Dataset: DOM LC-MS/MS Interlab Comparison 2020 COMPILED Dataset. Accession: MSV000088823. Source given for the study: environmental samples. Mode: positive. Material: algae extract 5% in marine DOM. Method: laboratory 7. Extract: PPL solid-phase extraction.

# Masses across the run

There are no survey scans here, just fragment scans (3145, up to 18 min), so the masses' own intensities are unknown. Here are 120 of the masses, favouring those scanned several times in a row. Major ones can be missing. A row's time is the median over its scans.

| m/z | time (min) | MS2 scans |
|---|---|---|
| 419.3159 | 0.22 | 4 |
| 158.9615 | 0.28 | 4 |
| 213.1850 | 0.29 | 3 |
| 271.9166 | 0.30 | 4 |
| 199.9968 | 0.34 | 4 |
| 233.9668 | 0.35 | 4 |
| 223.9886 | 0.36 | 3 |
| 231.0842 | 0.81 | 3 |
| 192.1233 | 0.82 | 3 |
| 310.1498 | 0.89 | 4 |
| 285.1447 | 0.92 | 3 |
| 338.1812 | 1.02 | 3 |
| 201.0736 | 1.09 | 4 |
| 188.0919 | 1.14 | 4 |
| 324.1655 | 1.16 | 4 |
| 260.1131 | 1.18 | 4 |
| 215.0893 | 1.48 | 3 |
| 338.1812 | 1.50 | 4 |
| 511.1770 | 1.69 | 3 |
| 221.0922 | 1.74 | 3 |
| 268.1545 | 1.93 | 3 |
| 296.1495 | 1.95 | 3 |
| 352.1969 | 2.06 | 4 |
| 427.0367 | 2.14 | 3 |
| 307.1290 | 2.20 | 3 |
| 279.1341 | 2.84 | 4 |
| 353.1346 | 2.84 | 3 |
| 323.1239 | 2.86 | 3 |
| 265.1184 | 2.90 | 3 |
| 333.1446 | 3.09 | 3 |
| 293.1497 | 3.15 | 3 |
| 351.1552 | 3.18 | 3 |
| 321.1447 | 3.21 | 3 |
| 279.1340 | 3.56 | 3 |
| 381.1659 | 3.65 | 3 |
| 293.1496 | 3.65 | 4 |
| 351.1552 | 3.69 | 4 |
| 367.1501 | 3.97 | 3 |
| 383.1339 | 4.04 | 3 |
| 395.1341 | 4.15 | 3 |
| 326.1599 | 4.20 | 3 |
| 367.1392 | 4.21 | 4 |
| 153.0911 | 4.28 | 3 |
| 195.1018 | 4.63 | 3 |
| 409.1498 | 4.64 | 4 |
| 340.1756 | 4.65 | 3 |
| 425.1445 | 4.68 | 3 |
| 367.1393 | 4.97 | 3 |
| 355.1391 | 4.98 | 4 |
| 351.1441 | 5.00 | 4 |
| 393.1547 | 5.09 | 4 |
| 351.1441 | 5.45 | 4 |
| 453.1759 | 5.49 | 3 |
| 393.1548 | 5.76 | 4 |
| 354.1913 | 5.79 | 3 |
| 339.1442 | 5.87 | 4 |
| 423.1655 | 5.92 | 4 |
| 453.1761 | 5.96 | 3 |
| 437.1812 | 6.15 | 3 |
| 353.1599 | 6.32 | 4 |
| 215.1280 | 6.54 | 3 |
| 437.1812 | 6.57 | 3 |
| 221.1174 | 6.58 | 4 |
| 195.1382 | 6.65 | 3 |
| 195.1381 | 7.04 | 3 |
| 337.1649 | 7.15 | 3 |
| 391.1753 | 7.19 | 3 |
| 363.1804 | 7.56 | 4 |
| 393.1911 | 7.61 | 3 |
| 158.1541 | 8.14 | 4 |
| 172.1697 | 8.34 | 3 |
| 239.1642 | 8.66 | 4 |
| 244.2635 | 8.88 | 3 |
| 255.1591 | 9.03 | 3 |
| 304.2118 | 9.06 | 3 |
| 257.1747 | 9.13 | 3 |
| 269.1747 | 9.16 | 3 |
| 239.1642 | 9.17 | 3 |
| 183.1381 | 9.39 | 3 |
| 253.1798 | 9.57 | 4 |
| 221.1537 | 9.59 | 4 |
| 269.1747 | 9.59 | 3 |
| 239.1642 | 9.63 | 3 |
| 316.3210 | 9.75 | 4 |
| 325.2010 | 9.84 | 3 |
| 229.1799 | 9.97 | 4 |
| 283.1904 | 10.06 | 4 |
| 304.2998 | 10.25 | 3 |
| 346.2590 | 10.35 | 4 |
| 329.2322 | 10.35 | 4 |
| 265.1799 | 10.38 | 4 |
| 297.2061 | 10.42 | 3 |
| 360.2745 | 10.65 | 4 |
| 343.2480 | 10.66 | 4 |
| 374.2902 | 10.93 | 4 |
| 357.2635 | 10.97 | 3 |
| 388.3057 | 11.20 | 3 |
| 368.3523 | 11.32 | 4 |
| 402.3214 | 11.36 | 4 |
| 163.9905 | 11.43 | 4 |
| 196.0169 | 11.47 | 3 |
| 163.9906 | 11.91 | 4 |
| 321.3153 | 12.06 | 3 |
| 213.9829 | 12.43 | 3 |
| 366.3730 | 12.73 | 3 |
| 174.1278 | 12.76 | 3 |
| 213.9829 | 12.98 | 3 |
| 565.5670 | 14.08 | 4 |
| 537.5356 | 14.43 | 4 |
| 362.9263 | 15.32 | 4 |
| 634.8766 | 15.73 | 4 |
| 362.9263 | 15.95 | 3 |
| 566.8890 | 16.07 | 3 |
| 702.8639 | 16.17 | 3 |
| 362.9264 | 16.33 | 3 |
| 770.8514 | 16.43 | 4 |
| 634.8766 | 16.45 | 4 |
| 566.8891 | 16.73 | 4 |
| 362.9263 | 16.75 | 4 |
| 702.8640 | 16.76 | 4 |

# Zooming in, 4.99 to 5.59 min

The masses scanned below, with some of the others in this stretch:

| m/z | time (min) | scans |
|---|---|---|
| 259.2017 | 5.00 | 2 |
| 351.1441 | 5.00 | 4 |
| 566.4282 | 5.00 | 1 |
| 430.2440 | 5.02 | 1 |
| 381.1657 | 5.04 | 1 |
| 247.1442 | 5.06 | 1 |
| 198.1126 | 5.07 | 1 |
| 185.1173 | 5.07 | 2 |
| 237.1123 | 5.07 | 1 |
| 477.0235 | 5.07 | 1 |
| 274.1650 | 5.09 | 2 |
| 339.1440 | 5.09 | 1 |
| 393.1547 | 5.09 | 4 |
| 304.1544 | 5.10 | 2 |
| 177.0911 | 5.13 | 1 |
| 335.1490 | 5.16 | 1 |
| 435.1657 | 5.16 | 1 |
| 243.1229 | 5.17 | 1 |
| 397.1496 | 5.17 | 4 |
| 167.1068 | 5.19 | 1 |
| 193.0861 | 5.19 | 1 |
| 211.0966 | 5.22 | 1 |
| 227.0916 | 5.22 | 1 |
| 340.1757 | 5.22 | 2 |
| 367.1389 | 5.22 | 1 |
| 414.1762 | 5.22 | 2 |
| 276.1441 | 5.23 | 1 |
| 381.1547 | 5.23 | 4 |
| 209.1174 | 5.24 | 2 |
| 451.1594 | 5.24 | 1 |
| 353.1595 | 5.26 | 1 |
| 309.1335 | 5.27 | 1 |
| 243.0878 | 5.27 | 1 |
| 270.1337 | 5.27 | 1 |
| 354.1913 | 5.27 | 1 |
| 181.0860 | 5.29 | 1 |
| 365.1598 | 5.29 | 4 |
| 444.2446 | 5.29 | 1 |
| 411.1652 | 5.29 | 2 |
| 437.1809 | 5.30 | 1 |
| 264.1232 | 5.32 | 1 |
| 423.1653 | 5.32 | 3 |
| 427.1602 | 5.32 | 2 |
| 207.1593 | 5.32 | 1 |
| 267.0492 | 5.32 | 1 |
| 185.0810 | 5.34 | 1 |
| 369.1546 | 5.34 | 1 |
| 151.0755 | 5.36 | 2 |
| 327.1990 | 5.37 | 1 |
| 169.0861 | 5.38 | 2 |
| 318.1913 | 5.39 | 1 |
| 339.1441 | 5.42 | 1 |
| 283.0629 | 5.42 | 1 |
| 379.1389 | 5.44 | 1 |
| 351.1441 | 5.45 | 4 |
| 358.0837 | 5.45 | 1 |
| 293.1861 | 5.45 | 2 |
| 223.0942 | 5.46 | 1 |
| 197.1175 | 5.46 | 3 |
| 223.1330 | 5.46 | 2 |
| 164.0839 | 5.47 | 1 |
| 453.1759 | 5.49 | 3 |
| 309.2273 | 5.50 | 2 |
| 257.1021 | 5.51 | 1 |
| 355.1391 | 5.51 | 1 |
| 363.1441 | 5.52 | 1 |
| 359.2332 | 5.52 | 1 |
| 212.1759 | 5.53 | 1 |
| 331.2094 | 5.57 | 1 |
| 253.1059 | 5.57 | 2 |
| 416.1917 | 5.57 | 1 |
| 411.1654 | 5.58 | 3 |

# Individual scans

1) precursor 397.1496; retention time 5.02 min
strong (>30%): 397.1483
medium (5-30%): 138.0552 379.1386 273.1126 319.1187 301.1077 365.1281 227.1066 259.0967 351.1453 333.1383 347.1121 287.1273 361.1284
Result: Ion C19H25O9+, likely [M+H]+ of C19H24O9; structure open.
Assigned peaks: 227.1066 C15H15O2+; 259.0967 C15H15O4+; 273.1126 C16H17O4+; 301.1077 C17H17O5+; 319.1187 C17H19O6+ (C2H6O3 lost); 351.1453 C18H23O7+ (CH2O2 lost); 361.1284 C19H21O7+ (2 H2O lost); 397.1483 C19H25O9+ precursor

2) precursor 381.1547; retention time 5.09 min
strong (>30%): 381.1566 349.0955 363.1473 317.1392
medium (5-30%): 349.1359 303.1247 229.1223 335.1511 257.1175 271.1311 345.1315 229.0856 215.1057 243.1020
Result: Ion C19H25O8+, likely [M+H]+ of C19H24O8; structure open. This scan alone may not settle the call.
Assigned peaks: 229.1223 C15H17O2+; 243.1020 C15H15O3+; 257.1175 C16H17O3+; 303.1247 C17H19O5+ (C2H6O3 lost); 317.1392 C18H21O5+ (CH2O2 + H2O lost); 381.1566 C19H25O8+ precursor

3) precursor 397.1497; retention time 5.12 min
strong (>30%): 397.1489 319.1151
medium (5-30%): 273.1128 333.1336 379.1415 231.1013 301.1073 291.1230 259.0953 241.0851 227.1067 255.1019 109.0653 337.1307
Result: Ion C19H25O9+, likely [M+H]+ of C19H24O9; structure open.
Assigned peaks: 109.0653 C7H9O+; 227.1067 C15H15O2+; 255.1019 C16H15O3+; 273.1128 C16H17O4+; 291.1230 C16H19O5+; 301.1073 C17H17O5+; 333.1336 C18H21O6+ (CH2O2 + H2O lost); 397.1489 C19H25O9+ precursor

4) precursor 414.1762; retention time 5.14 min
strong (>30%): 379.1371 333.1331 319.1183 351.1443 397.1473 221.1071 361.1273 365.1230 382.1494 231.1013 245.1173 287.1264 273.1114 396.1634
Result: Ion formula probably C19H28NO9+.

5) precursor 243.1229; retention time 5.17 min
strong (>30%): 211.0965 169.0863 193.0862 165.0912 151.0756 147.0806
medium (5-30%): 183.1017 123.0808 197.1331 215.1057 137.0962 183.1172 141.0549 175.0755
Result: Ion C12H19O5+, likely [M+H]+ of C12H18O5; structure open.
Assigned peaks: 123.0808 C8H11O+; 137.0962 C9H13O+; 141.0549 C7H9O3+; 147.0806 C10H11O+; 151.0756 C9H11O2+ (C3H8O3 lost); 165.0912 C10H13O2+ (C2H6O3 lost); 169.0863 C9H13O3+ (C3H6O2 lost); 175.0755 C11H11O2+; 183.1017 C10H15O3+ (C2H4O2 lost); 193.0862 C11H13O3+; 211.0965 C11H15O4+ (CH4O lost)

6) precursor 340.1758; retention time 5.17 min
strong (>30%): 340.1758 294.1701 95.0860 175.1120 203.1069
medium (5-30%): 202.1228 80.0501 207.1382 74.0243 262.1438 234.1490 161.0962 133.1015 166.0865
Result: Ion C17H26NO6+, likely [M+H]+ of C17H25NO6; structure open.
Assigned peaks: 74.0243 C2H4NO2+; 80.0501 C5H6N+; 95.0860 C7H11+; 133.1015 C10H13+; 161.0962 C11H13O+; 166.0865 C9H12NO2+; 175.1120 C12H15O+; 202.1228 C13H16NO+; 203.1069 C13H15O2+; 207.1382 C13H19O2+; 234.1490 C14H20NO2+; 262.1438 C15H20NO3+ (C2H6O3 lost); 294.1701 C16H24NO4+ (CH2O2 lost); 340.1758 C17H26NO6+ precursor

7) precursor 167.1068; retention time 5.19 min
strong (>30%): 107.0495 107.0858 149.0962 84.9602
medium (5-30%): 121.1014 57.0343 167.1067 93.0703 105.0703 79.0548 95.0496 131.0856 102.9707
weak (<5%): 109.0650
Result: Composition C10H15O2+; not identified further.
Assigned peaks: 57.0343 C3H5O+; 79.0548 C6H7+ (C4H8O2 lost); 93.0703 C7H9+ (C3H6O2 lost); 95.0496 C6H7O+ (C4H8O lost); 105.0703 C8H9+ (C2H6O2 lost); 107.0495 C7H7O+ (C3H8O lost); 107.0858 C8H11+ (C2H4O2 lost); 109.0650 C7H9O+ (C3H6O lost); 121.1014 C9H13+ (CH2O2 lost); 131.0856 C10H11+ (2 H2O lost); 149.0962 C10H13O+ (H2O lost); 167.1067 C10H15O2+ precursor

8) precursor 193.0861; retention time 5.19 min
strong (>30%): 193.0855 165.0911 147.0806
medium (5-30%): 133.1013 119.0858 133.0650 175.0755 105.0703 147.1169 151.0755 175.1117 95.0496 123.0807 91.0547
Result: Composition C11H13O3+; not identified further.
Assigned peaks: 91.0547 C7H7+; 95.0496 C6H7O+ (C5H6O2 lost); 105.0703 C8H9+ (C3H4O3 lost); 119.0858 C9H11+ (C2H2O3 lost); 123.0807 C8H11O+ (C3H2O2 lost); 133.0650 C9H9O+ (C2H4O2 lost); 147.0806 C10H11O+ (CH2O2 lost); 151.0755 C9H11O2+ (C2H2O lost); 165.0911 C10H13O2+ (CO lost); 175.0755 C11H11O2+ (H2O lost); 193.0855 C11H13O3+ precursor

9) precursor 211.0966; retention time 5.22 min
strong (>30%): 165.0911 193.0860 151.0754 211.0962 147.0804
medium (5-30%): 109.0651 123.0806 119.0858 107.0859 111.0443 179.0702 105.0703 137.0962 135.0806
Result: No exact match. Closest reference: a known compound, CC(C(=O)O)=C1CCC2(C)CCC(=O)C(C)C2C1=O ([M+H]+ 265.1434), shifted by -54.0470 (-C4H6). That gives C11H14O4 ([M+H]+). The link is tentative.
Assigned peaks: 105.0703 C8H9+; 107.0859 C8H11+; 109.0651 C7H9O+; 119.0858 C9H11+ (C2H4O4 lost); 123.0806 C8H11O+ (C3H4O3 lost); 135.0806 C9H11O+ (C2H4O3 lost); 137.0962 C9H13O+ (C2H2O3 lost); 147.0804 C10H11O+ (CH2O2 + H2O lost); 151.0754 C9H11O2+ (C2H4O2 lost); 165.0911 C10H13O2+ (CH2O2 lost); 193.0860 C11H13O3+ (H2O lost); 211.0962 C11H15O4+ precursor

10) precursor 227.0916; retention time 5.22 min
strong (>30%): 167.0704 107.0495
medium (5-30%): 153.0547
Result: Composition C11H15O5+; not identified further.
Assigned peaks: 107.0495 C7H7O+; 153.0547 C8H9O3+ (C3H6O2 lost); 167.0704 C9H11O3+ (C2H4O2 lost)

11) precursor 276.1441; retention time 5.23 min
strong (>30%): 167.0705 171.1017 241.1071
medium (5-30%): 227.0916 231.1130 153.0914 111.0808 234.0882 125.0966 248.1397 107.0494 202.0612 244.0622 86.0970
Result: Ion C12H22NO6+, likely [M+NH4]+ of C12H18O6; structure open.
Assigned peaks: 107.0494 C7H7O+; 111.0808 C7H11O+; 125.0966 C8H13O+; 153.0914 C9H13O2+; 167.0705 C9H11O3+; 171.1017 C9H15O3+; 227.0916 C11H15O5+; 241.1071 C12H17O5+ (H2O + NH3 lost)

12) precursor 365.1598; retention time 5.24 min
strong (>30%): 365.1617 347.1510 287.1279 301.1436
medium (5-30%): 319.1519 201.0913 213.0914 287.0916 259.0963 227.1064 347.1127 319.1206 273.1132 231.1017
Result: Ion C19H25O7+, likely [M+H]+ of C19H24O7; structure open.
Assigned peaks: 201.0913 C13H13O2+; 213.0914 C14H13O2+; 227.1064 C15H15O2+; 231.1017 C14H15O3+; 273.1132 C16H17O4+ (C3H8O3 lost); 287.0916 C16H15O5+; 287.1279 C17H19O4+ (C2H6O3 lost); 301.1436 C18H21O4+ (CH2O2 + H2O lost); 347.1510 C19H23O6+ (H2O lost); 365.1617 C19H25O7+ precursor

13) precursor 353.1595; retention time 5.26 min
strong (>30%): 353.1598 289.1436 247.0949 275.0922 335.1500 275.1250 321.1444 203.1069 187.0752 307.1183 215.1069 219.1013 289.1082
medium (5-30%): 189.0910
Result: Composition C18H25O7+; not identified further.
Assigned peaks: 187.0752 C12H11O2+; 189.0910 C12H13O2+; 203.1069 C13H15O2+; 215.1069 C14H15O2+; 275.0922 C15H15O5+; 289.1082 C16H17O5+; 289.1436 C17H21O4+ (CH2O2 + H2O lost); 307.1183 C16H19O6+ (C2H6O lost); 335.1500 C18H23O6+ (H2O lost); 353.1598 C18H25O7+ precursor

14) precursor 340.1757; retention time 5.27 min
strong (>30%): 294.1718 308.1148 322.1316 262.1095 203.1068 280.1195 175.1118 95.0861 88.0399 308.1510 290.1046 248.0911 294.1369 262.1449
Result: Composition C17H26NO6+; not identified further.
Assigned peaks: 88.0399 C3H6NO2+; 95.0861 C7H11+; 175.1118 C12H15O+; 203.1068 C13H15O2+; 262.1449 C15H20NO3+ (C2H6O3 lost); 280.1195 C14H18NO5+ (C3H8O lost); 294.1718 C16H24NO4+ (CH2O2 lost); 308.1510 C16H22NO5+ (CH4O lost)

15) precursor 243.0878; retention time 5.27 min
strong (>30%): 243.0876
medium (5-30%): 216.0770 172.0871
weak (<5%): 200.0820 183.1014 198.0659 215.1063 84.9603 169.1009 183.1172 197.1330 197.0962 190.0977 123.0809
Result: lumichrome, Cc1cc2nc3[nH]c(=O)[nH]c(=O)c3nc2cc1C; C12H10N4O2, [M+H]+. No standard was run. Likely class: Pteridines and derivatives.
Possible structures for C12H10N4O2 [M+H]+ (probability): lumichrome, Cc1cc2nc3[nH]c(=O)[nH]c(=O)c3nc2cc1C, p=92%; not listed, p=8%
Assigned peaks: 172.0871 C10H10N3+ (C2HNO2 lost); 198.0659 C11H8N3O+ (CH3NO lost); 200.0820 C11H10N3O+ (HNCO lost); 216.0770 C11H10N3O2+ (HCN lost); 243.0876 C12H11N4O2+ precursor

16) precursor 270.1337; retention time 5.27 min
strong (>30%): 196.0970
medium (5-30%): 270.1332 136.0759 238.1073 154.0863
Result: Composition C13H20NO5+; not identified further.
Assigned peaks: 136.0759 C8H10NO+; 154.0863 C8H12NO2+; 196.0970 C10H14NO3+ (C3H6O2 lost); 238.1073 C12H16NO4+ (CH4O lost); 270.1332 C13H20NO5+ precursor

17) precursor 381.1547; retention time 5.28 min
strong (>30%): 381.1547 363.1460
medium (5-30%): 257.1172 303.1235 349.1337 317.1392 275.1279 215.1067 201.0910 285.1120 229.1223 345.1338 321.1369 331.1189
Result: Ion C19H25O8+, likely [M+H]+ of C19H24O8; structure open.
Assigned peaks: 201.0910 C13H13O2+; 215.1067 C14H15O2+; 229.1223 C15H17O2+; 257.1172 C16H17O3+; 275.1279 C16H19O4+; 303.1235 C17H19O5+ (C2H6O3 lost); 317.1392 C18H21O5+ (CH2O2 + H2O lost); 331.1189 C18H19O6+; 345.1338 C19H21O6+ (2 H2O lost); 363.1460 C19H23O7+ (H2O lost); 381.1547 C19H25O8+ precursor

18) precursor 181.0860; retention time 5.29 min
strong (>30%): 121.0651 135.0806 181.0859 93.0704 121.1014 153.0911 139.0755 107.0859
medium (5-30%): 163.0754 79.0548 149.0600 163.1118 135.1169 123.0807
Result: Composition C10H13O3+; not identified further.
Assigned peaks: 79.0548 C6H7+; 93.0704 C7H9+ (C3H4O3 lost); 107.0859 C8H11+ (C2H2O3 lost); 121.0651 C8H9O+ (C2H4O2 lost); 123.0807 C8H11O+ (C2H2O2 lost); 135.0806 C9H11O+ (CH2O2 lost); 139.0755 C8H11O2+ (C2H2O lost); 149.0600 C9H9O2+ (CH4O lost); 153.0911 C9H13O2+ (CO lost); 163.0754 C10H11O2+ (H2O lost); 181.0859 C10H13O3+ precursor

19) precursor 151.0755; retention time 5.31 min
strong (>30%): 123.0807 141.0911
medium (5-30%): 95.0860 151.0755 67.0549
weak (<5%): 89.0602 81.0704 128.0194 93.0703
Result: Composition C9H11O2+; not identified further.
Assigned peaks: 67.0549 C5H7+ (C4H4O2 lost); 81.0704 C6H9+ (C3H2O2 lost); 93.0703 C7H9+ (C2H2O2 lost); 95.0860 C7H11+ (C2O2 lost); 123.0807 C8H11O+ (CO lost); 151.0755 C9H11O2+ precursor

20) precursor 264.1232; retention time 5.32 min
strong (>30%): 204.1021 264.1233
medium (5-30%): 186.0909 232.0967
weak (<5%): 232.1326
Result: Composition C14H18NO4+; not identified further.
Assigned peaks: 204.1021 C12H14NO2+ (C2H4O2 lost); 232.0967 C13H14NO3+ (CH4O lost); 264.1233 C14H18NO4+ precursor

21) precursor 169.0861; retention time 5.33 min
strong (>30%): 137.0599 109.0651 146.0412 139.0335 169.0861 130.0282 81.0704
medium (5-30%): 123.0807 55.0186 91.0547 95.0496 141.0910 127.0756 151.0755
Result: Composition C9H13O3+; not identified further.
Assigned peaks: 55.0186 C3H3O+; 81.0704 C6H9+ (C3H4O3 lost); 91.0547 C7H7+ (C2H6O3 lost); 95.0496 C6H7O+ (C3H6O2 lost); 109.0651 C7H9O+ (C2H4O2 lost); 123.0807 C8H11O+ (CH2O2 lost); 127.0756 C7H11O2+ (C2H2O lost); 137.0599 C8H9O2+ (CH4O lost); 141.0910 C8H13O2+ (CO lost); 151.0755 C9H11O2+ (H2O lost); 169.0861 C9H13O3+ precursor

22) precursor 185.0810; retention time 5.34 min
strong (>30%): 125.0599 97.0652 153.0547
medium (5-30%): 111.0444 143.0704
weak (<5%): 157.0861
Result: Composition C9H13O4+; not identified further.
Assigned peaks: 97.0652 C6H9O+ (C3H4O3 lost); 111.0444 C6H7O2+ (C3H6O2 lost); 125.0599 C7H9O2+ (C2H4O2 lost); 143.0704 C7H11O3+ (C2H2O lost); 153.0547 C8H9O3+ (CH4O lost); 157.0861 C8H13O3+ (CO lost)

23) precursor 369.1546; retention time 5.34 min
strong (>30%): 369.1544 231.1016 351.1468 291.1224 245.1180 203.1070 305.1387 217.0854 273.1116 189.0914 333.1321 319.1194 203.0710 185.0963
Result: Ion C18H25O8+, likely [M+H]+ of C18H24O8; structure open.
Assigned peaks: 185.0963 C13H13O+; 189.0914 C12H13O2+; 203.0710 C12H11O3+; 203.1070 C13H15O2+; 231.1016 C14H15O3+; 245.1180 C15H17O3+; 305.1387 C17H21O5+ (CH2O2 + H2O lost); 319.1194 C17H19O6+; 369.1544 C18H25O8+ precursor

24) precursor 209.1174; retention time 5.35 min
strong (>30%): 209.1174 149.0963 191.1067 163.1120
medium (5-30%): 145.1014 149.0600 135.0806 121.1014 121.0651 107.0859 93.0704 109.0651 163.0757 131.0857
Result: Composition C12H17O3+; not identified further. Possibly formed in the source.
Assigned peaks: 93.0704 C7H9+; 107.0859 C8H11+; 109.0651 C7H9O+; 121.0651 C8H9O+ (C4H8O2 lost); 121.1014 C9H13+ (C3H4O3 lost); 131.0857 C10H11+ (C2H6O3 lost); 135.0806 C9H11O+ (C3H6O2 lost); 145.1014 C11H13+ (CH2O2 + H2O lost); 149.0600 C9H9O2+ (C3H8O lost); 149.0963 C10H13O+ (C2H4O2 lost); 163.0757 C10H11O2+ (C2H6O lost); 163.1120 C11H15O+ (CH2O2 lost); 191.1067 C12H15O2+ (H2O lost); 209.1174 C12H17O3+ precursor

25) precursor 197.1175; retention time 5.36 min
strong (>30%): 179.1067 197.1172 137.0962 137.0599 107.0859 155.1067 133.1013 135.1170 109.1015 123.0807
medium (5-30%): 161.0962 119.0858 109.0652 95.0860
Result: Ion C11H17O3+, likely [M+H]+ of C11H16O3; structure open.
Possible structures for C11H16O3 [M+H]+ (probability): Loliolide, CC1(C)CC(O)CC2(C)OC(=O)C=C12, p=32%; not listed, p=68%
Assigned peaks: 95.0860 C7H11+; 107.0859 C8H11+ (C3H6O3 lost); 109.0652 C7H9O+ (C4H8O2 lost); 109.1015 C8H13+ (C3H4O3 lost); 119.0858 C9H11+ (C2H6O3 lost); 123.0807 C8H11O+ (C3H6O2 lost); 133.1013 C10H13+ (CH2O2 + H2O lost); 135.1170 C10H15+ (CH2O3 lost); 137.0599 C8H9O2+ (C3H8O lost); 137.0962 C9H13O+ (C2H4O2 lost); 155.1067 C9H15O2+ (C2H2O lost); 161.0962 C11H13O+ (2 H2O lost); 179.1067 C11H15O2+ (H2O lost); 197.1172 C11H17O3+ precursor

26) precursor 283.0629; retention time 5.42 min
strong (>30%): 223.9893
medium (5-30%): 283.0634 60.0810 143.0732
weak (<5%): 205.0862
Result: Precursor loses C3H9N to 223.9893. Low-mass fragments fit 60.0810 C3H10N+. No confident formula. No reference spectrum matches.

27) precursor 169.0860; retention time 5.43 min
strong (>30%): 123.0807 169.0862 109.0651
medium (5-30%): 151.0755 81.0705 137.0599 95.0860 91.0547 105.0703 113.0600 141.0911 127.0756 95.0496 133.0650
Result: Composition C9H13O3+; not identified further.
Possible structures for C9H12O3 [M+H]+ (probability): 3-methyl-2-(3-oxobutyl)-2H-furan-5-one, CC(=O)CCC1OC(=O)C=C1C, p=18%; Epoxyoxophorone, CC1(C)CC(=O)C2OC2(C)C1=O, p=4%; 2-(3-oxobutyl)cyclopentane-1,3-dione, CC(=O)CCC1C(=O)CCC1=O, p=3%; CC(=O)CCC1=C(C)COC1=O (in silico), p=3%; not listed, p=72%
Assigned peaks: 81.0705 C6H9+ (C3H4O3 lost); 91.0547 C7H7+ (C2H6O3 lost); 95.0496 C6H7O+ (C3H6O2 lost); 95.0860 C7H11+ (C2H2O3 lost); 105.0703 C8H9+ (CH2O2 + H2O lost); 109.0651 C7H9O+ (C2H4O2 lost); 113.0600 C6H9O2+ (C3H4O lost); 123.0807 C8H11O+ (CH2O2 lost); 127.0756 C7H11O2+ (C2H2O lost); 133.0650 C9H9O+ (2 H2O lost); 137.0599 C8H9O2+ (CH4O lost); 141.0911 C8H13O2+ (CO lost); 151.0755 C9H11O2+ (H2O lost); 169.0862 C9H13O3+ precursor

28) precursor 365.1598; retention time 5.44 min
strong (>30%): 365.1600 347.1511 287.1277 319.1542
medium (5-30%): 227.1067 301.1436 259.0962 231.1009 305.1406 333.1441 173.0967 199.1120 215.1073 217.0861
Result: Ion C19H25O7+, likely [M+H]+ of C19H24O7; structure open.
Assigned peaks: 173.0967 C12H13O+; 199.1120 C14H15O+; 215.1073 C14H15O2+; 217.0861 C13H13O3+; 227.1067 C15H15O2+; 287.1277 C17H19O4+ (C2H6O3 lost); 301.1436 C18H21O4+ (CH2O2 + H2O lost); 319.1542 C18H23O5+ (CH2O2 lost); 347.1511 C19H23O6+ (H2O lost); 365.1600 C19H25O7+ precursor

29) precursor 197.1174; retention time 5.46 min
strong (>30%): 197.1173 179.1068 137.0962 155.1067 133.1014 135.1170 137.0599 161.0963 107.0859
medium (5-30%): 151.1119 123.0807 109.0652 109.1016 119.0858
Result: Ion C11H17O3+, likely [M+H]+ of C11H16O3; structure open.
Possible structures for C11H16O3 [M+H]+ (probability): Loliolide, CC1(C)CC(O)CC2(C)OC(=O)C=C12, p=14%; not listed, p=86%
Assigned peaks: 107.0859 C8H11+ (C3H6O3 lost); 109.0652 C7H9O+ (C4H8O2 lost); 109.1016 C8H13+ (C3H4O3 lost); 119.0858 C9H11+ (C2H6O3 lost); 123.0807 C8H11O+ (C3H6O2 lost); 133.1014 C10H13+ (CH2O2 + H2O lost); 135.1170 C10H15+ (CH2O3 lost); 137.0599 C8H9O2+ (C3H8O lost); 137.0962 C9H13O+ (C2H4O2 lost); 151.1119 C10H15O+ (CH2O2 lost); 155.1067 C9H15O2+ (C2H2O lost); 161.0963 C11H13O+ (2 H2O lost); 179.1068 C11H15O2+ (H2O lost); 197.1173 C11H17O3+ precursor

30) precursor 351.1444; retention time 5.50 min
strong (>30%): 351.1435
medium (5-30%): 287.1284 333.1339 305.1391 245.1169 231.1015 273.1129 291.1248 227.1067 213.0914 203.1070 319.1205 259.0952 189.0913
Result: Composition C18H23O7+; not identified further.
Assigned peaks: 189.0913 C12H13O2+; 203.1070 C13H15O2+; 213.0914 C14H13O2+; 227.1067 C15H15O2+; 231.1015 C14H15O3+; 273.1129 C16H17O4+ (C2H6O3 lost); 287.1284 C17H19O4+ (CH2O2 + H2O lost); 305.1391 C17H21O5+ (CH2O2 lost); 333.1339 C18H21O6+ (H2O lost); 351.1435 C18H23O7+ precursor

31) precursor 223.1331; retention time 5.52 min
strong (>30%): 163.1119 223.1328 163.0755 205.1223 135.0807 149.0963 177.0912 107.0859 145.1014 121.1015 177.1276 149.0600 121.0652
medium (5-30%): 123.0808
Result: Ion C13H19O3+, likely [M+H]+ of C13H18O3; structure open.
Assigned peaks: 107.0859 C8H11+; 121.0652 C8H9O+; 121.1015 C9H13+; 123.0808 C8H11O+; 135.0807 C9H11O+ (C4H8O2 lost); 145.1014 C11H13+ (C2H6O3 lost); 149.0600 C9H9O2+ (C4H10O lost); 149.0963 C10H13O+ (C3H6O2 lost); 163.0755 C10H11O2+ (C3H8O lost); 163.1119 C11H15O+ (C2H4O2 lost); 177.0912 C11H13O2+ (C2H6O lost); 177.1276 C12H17O+ (CH2O2 lost); 205.1223 C13H17O2+ (H2O lost); 223.1328 C13H19O3+ precursor

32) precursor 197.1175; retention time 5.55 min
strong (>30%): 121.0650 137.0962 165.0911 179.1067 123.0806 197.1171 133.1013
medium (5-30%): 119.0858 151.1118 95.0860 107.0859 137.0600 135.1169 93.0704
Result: Composition C11H17O3+; not identified further.
Assigned peaks: 93.0704 C7H9+; 95.0860 C7H11+; 107.0859 C8H11+ (C3H6O3 lost); 119.0858 C9H11+ (C2H6O3 lost); 121.0650 C8H9O+ (C3H8O2 lost); 123.0806 C8H11O+ (C3H6O2 lost); 133.1013 C10H13+ (CH2O2 + H2O lost); 135.1169 C10H15+ (CH2O3 lost); 137.0600 C8H9O2+ (C3H8O lost); 137.0962 C9H13O+ (C2H4O2 lost); 151.1118 C10H15O+ (CH2O2 lost); 165.0911 C10H13O2+ (CH4O lost); 179.1067 C11H15O2+ (H2O lost); 197.1171 C11H17O3+ precursor

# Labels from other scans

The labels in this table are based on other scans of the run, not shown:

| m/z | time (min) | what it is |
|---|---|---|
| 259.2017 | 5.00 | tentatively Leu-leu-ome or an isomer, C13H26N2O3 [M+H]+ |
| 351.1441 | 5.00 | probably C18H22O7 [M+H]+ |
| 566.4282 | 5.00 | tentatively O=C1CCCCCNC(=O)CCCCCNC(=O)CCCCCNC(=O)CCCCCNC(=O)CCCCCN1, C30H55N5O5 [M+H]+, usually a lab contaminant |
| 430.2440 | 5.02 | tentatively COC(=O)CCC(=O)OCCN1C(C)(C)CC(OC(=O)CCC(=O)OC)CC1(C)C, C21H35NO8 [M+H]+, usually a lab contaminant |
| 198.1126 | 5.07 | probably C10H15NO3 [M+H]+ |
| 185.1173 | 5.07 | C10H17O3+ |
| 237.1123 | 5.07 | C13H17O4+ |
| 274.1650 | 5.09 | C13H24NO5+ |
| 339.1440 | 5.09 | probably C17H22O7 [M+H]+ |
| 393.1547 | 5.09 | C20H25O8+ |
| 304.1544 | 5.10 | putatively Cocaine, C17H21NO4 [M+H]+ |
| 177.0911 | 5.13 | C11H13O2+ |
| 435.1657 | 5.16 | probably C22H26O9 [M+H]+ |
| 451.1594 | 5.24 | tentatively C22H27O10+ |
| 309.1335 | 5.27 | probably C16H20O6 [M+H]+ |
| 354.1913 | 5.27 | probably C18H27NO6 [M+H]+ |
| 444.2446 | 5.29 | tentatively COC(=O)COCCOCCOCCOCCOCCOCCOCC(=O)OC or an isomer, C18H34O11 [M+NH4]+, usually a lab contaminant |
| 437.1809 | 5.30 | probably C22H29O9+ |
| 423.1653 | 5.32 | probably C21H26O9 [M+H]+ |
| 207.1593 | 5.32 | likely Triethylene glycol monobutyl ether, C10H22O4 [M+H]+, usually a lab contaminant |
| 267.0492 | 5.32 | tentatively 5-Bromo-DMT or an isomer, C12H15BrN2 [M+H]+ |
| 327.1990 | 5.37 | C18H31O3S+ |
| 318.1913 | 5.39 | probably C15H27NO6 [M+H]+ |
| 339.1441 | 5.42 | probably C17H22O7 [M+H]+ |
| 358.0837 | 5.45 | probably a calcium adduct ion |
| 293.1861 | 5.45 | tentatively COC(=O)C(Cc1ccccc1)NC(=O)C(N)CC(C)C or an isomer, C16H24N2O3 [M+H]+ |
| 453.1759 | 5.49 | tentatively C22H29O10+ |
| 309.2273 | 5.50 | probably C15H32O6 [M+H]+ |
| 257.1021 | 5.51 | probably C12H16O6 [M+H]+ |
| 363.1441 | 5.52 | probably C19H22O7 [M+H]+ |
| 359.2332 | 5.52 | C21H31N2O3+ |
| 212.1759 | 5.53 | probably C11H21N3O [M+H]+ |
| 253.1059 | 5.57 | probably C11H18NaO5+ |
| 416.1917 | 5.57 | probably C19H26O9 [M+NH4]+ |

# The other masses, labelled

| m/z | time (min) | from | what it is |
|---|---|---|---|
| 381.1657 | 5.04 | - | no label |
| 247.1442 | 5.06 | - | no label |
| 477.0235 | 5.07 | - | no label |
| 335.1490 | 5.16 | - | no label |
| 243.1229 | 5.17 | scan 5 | probably C12H18O5 [M+H]+ |
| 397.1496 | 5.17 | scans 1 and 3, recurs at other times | probably C19H24O9 [M+H]+ (perhaps background, or a peak's tail) |
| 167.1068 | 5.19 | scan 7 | C10H15O2+ |
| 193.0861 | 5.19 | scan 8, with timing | probably [M+H-H2O]+ of the molecule that gives 211.0966 (C11H14O4) |
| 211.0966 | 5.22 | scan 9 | probably C11H14O4 [M+H]+ |
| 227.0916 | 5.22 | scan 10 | C11H15O5+ |
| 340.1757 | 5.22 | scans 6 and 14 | probably C17H25NO6 [M+H]+ |
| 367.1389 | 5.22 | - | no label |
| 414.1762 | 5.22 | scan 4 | tentatively C19H28NO9+ |
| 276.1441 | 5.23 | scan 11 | probably C12H18O6 [M+NH4]+ |
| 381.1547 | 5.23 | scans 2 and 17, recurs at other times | probably C19H24O8 [M+H]+ (perhaps background, or a peak's tail) |
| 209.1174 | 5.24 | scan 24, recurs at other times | C12H17O3+ (perhaps background, or a peak's tail) |
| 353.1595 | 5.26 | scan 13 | C18H25O7+ |
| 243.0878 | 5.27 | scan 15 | lumichrome, C12H10N4O2 [M+H]+ |
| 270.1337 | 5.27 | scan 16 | C13H20NO5+ |
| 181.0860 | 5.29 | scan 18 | C10H13O3+ |
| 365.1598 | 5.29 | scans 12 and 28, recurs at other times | probably C19H24O7 [M+H]+ (perhaps background, or a peak's tail) |
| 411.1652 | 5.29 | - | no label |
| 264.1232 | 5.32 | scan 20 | C14H18NO4+ |
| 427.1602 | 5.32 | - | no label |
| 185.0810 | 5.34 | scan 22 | C9H13O4+ |
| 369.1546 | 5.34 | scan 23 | probably C18H24O8 [M+H]+ |
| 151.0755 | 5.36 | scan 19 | C9H11O2+ |
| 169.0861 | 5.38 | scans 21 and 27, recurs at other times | C9H13O3+ (perhaps background, or a peak's tail) |
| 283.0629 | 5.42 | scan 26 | no label |
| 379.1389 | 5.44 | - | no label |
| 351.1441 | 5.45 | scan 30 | C18H23O7+ |
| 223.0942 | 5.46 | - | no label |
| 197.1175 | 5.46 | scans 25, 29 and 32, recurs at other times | probably C11H16O3 [M+H]+ (perhaps background, or a peak's tail) |
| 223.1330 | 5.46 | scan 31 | probably C13H18O3 [M+H]+ |
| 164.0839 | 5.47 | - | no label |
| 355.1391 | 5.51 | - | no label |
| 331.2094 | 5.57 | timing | probably [M+Na]+ of the molecule that gives 309.2273 (C15H32O6) |
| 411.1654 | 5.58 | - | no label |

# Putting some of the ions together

- At 5.22 min, 2 masses probably come from one molecule, C11H14O4: 211.0966 [M+H]+ and 193.0861 [M+H-H2O]+.
- At 5.50 min, 2 masses probably come from one molecule, C15H32O6: 309.2273 [M+H]+ and 331.2094 [M+Na]+.